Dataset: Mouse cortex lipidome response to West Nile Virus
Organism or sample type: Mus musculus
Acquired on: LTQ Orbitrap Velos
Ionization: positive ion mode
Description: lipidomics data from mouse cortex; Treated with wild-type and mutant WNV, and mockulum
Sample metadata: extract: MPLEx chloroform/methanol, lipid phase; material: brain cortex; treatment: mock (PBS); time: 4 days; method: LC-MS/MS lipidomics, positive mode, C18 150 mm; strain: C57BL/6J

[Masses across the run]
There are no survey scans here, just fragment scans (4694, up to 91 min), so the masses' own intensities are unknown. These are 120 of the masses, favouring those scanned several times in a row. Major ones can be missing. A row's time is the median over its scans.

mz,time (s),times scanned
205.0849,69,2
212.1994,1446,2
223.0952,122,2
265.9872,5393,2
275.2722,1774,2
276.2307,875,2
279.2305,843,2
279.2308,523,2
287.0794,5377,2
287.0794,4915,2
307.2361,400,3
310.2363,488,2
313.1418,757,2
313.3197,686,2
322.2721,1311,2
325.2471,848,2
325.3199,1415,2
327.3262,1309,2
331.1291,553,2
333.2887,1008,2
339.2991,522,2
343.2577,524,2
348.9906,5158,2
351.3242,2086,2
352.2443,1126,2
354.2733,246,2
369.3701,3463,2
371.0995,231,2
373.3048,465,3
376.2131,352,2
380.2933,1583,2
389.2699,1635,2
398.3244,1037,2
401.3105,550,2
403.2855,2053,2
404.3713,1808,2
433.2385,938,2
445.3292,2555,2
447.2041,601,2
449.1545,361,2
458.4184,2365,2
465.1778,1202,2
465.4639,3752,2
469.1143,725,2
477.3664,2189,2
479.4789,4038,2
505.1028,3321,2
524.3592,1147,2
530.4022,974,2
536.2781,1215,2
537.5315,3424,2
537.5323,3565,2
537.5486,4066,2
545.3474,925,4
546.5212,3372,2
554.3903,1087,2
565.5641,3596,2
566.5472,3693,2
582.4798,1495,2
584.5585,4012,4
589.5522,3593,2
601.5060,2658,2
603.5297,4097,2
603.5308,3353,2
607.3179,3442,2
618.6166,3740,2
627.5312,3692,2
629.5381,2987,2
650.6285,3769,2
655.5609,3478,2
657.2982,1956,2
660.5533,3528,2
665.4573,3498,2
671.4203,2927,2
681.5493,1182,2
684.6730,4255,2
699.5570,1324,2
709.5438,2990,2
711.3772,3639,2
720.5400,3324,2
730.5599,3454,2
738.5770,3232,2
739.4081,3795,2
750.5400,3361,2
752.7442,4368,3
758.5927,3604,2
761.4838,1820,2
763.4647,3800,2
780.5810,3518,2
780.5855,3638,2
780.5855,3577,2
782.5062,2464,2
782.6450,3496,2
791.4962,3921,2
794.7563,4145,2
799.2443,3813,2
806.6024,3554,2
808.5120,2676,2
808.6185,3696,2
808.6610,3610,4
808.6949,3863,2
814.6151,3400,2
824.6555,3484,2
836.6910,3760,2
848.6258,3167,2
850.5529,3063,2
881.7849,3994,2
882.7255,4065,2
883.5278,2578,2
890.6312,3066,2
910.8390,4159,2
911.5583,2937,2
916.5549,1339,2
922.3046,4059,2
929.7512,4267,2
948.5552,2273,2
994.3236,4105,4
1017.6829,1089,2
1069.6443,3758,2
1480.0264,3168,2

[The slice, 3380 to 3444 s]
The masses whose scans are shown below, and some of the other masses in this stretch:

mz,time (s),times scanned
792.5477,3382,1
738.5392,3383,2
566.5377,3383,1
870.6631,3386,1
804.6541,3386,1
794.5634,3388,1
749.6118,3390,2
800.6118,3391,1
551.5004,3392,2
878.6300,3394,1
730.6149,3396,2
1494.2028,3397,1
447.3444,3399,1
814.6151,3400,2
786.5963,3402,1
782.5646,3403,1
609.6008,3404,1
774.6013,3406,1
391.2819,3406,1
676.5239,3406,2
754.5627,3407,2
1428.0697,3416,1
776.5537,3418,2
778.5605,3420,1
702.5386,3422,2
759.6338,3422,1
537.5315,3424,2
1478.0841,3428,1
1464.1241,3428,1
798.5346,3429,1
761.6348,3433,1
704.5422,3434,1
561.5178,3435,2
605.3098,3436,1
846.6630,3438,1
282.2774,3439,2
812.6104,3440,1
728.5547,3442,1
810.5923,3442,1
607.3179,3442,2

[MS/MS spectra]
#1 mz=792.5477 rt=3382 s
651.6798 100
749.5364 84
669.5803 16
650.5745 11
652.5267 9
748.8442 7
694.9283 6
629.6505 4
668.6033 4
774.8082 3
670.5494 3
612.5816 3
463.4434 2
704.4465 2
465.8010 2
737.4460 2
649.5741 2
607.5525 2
Ion formula probably C45H79NO8P+. This scan alone may not settle the call.

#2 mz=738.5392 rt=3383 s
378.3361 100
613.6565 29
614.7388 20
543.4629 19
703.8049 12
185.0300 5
A weak lead: PC 34:3, C42H78NO8P, [M+H-H2O]+. Confidence 0.59.

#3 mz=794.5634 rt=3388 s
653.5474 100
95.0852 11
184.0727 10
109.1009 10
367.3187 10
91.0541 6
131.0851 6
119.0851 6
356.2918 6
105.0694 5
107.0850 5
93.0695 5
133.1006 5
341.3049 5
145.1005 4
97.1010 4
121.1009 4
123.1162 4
Assigned product ions: 367.3187 C23H43O3+, 184.0727 C5H15NO4P+, 131.0851 C10H11+, 109.1009 C8H13+, 95.0852 C7H11+, 91.0541 C7H7+. Composition C45H81NO8P+; not identified further. Confidence 1.00. Class: Glycerophospholipids.

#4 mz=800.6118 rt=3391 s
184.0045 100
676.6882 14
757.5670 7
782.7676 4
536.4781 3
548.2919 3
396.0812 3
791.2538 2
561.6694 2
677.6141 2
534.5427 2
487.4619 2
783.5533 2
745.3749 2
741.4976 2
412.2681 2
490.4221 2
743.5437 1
Ion formula probably C45H87NO8P+.

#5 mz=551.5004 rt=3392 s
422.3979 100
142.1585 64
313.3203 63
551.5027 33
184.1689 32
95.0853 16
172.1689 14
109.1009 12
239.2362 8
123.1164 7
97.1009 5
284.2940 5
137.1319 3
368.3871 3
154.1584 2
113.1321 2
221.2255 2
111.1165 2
Ion formula probably C35H67O4+. This scan alone may not settle the call. Much of the strong signal is not assigned to this ion.

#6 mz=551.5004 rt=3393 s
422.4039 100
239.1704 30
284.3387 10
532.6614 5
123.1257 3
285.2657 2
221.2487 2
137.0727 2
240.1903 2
Ion formula probably C35H67O4+. This scan alone may not settle the call.

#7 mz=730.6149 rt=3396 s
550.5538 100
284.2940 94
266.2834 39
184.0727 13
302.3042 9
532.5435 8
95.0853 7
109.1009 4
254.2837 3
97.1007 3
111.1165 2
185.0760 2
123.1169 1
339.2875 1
Precursor loses C6H12O6 to 550.5538. Probably HexCer 36:0;O2, C42H83NO8, as [M+H]+. Confidence 0.79.

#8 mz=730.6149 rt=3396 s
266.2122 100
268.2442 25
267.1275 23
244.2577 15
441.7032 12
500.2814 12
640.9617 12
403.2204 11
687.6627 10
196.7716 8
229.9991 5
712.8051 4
Composition C42H84NO8+; not identified further. This scan alone may not settle the call.

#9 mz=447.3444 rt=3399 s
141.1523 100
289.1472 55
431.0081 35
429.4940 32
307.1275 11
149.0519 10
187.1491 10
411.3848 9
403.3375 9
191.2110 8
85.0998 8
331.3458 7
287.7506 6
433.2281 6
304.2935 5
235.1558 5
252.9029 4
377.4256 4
Ion formula probably C28H47O4+. This scan alone may not settle the call. Much of the strong signal is not assigned to this ion.

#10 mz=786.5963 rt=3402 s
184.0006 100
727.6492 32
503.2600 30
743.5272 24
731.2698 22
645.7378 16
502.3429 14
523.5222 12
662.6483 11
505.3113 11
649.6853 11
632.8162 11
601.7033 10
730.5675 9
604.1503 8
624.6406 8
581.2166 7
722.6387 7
Ion formula probably C44H85NO8P+.

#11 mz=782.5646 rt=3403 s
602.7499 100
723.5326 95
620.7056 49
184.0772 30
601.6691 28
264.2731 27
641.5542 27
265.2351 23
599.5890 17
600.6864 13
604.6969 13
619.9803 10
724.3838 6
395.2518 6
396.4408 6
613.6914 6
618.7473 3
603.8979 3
Ion formula probably C44H81NO8P+. Much of the strong signal is not assigned to this ion.

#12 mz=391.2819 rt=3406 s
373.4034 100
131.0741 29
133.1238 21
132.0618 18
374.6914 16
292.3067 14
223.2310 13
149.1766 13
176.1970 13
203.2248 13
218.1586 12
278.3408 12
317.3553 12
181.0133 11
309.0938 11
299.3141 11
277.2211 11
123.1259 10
Ion formula probably C24H39O4+. Much of the strong signal is not assigned to this ion.

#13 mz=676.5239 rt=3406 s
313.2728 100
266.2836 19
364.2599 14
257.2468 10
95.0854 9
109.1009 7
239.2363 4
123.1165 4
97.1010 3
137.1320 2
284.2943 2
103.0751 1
Likely formula C37H74NO7P ([M+H]+, ion C37H75NO7P+). Confidence 0.98. Class: Glycerophospholipids.

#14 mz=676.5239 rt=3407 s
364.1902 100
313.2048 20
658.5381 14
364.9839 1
Ion formula probably C37H75NO7P+. This scan alone may not settle the call.

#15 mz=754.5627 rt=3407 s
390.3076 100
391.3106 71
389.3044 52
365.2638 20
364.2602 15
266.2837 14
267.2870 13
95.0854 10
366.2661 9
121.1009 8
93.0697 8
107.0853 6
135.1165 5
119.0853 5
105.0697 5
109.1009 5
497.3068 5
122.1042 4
Fragments with one fitting formula: 135.1165 C10H15+, 121.1009 C9H13+, 107.0853 C8H11+, 95.0854 C7H11+, 93.0697 C7H9+.

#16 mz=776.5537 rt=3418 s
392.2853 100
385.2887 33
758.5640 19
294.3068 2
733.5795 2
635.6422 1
Composition C45H79NO7P+; not identified further. This scan alone may not settle the call.

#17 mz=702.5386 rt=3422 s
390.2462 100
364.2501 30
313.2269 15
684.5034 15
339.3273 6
Ion formula probably C39H77NO7P+.

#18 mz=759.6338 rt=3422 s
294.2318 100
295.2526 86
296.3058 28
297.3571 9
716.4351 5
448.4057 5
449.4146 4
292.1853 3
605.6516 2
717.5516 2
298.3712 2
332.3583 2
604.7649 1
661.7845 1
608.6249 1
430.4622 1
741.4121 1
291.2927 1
A weak lead: SM 38:1;O2, C43H87N2O6P, [M+H]+. Confidence 0.57.

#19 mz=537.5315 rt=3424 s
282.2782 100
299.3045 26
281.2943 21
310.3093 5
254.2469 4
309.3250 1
Tentatively N-[2-(hexadecanoylamino)ethyl]hexadecanamide, CCCCCCCCCCCCCCCC(=O)NCCNC(=O)CCCCCCCCCCCCCCC or a related isomer (C34H68N2O2, [M+H]+). Confidence 0.57.

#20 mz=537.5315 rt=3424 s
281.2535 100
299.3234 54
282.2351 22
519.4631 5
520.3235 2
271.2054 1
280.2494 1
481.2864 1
Composition C34H69N2O2+; not identified further. This scan alone may not settle the call. Much of the strong signal is not assigned to this ion.

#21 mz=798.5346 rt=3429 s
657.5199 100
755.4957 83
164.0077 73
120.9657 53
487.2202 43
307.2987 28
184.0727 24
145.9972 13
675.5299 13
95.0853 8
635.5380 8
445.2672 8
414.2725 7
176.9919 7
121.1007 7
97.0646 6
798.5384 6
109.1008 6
Composition C45H78NNaO7P+; not identified further. Confidence 0.92.

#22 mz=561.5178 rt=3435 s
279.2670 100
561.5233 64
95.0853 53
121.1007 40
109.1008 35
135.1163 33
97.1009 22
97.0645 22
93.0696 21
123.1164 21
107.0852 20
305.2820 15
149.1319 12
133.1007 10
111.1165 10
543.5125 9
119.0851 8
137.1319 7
Likely formula C37H68O3 ([M+H]+, ion C37H69O3+). Confidence 0.81.

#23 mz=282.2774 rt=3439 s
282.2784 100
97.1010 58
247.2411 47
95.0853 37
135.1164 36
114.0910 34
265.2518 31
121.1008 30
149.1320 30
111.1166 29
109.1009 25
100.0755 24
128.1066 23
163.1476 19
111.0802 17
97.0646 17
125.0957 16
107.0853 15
Precursor loses NH3 to 265.2518, H2O + NH3 to 247.2411. Assigned product ions: 247.2411 C18H31+, 135.1164 C10H15+, 97.1010 C7H13+, 95.0853 C7H11+. A weak lead: FA 18:1 amide, C18H35NO, [M+H]+. Confidence 0.51.

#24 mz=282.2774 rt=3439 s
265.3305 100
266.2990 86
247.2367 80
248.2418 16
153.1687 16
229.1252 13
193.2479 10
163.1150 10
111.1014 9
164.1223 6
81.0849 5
Composition C18H36NO+; not identified further. This scan alone may not settle the call. Much of the strong signal is not assigned to this ion.

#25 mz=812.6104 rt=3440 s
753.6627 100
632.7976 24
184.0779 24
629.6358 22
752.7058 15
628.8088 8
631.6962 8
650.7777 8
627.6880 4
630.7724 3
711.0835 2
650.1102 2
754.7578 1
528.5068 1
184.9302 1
Ion formula probably C46H87NO8P+. Much of the strong signal is not assigned to this ion.

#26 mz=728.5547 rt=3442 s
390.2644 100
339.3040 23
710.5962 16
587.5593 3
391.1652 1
Probably PE 36:1, C41H80NO8P, as [M+H-H2O]+. This scan alone may not settle the call. Confidence 0.75.

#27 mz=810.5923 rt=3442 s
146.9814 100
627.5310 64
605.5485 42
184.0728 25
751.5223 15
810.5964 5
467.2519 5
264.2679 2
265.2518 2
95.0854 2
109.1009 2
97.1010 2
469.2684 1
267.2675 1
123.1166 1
Precursor loses C3H9N to 751.5223. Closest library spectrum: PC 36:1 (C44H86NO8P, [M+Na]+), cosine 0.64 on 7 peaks; too weak to name it.

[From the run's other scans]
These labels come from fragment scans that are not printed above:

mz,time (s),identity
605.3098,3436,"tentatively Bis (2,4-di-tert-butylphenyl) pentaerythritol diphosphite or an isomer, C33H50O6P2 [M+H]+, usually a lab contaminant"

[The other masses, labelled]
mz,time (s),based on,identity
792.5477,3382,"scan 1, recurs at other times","tentatively C45H79NO8P+ (perhaps background, or a peak's tail)"
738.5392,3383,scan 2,"tentatively PC 34:3, C42H78NO8P [M+H-H2O]+"
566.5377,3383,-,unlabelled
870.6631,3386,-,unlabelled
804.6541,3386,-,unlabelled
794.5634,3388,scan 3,C45H81NO8P+
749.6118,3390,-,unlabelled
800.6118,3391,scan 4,tentatively C45H87NO8P+
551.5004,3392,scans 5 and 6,tentatively C35H67O4+ (the spectrum may be mixed)
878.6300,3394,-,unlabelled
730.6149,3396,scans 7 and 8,"likely HexCer 36:0;O2, C42H83NO8 [M+H]+"
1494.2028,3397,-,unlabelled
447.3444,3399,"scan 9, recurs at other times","tentatively C28H47O4+ (the spectrum may be mixed) (perhaps background, or a peak's tail)"
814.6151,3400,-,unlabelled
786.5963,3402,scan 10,tentatively C44H85NO8P+
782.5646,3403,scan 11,tentatively C44H81NO8P+ (the spectrum may be mixed)
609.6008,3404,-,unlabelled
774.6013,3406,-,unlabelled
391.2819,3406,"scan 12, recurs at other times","tentatively C24H39O4+ (the spectrum may be mixed) (perhaps background, or a peak's tail)"
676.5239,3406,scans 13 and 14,probably C37H74NO7P [M+H]+
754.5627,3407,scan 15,unlabelled
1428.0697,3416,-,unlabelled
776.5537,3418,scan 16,probably C45H79NO7P+
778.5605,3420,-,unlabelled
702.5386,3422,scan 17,tentatively C39H77NO7P+
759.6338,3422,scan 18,"tentatively SM 38:1;O2, C43H87N2O6P [M+H]+"
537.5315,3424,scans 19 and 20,"tentatively N-[2-(hexadecanoylamino)ethyl]hexadecanamide or an isomer, C34H68N2O2 [M+H]+, usually a lab contaminant"
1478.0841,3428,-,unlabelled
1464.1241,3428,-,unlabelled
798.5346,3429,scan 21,C45H78NNaO7P+
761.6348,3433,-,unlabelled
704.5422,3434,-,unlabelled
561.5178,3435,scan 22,probably C37H68O3 [M+H]+
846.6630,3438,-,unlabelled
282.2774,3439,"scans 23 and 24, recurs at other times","tentatively FA 18:1 amide, C18H35NO [M+H]+, usually a lab contaminant (perhaps background, or a peak's tail)"
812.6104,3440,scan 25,tentatively C46H87NO8P+ (the spectrum may be mixed)
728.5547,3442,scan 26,"likely PE 36:1, C41H80NO8P [M+H-H2O]+"
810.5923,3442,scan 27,unlabelled
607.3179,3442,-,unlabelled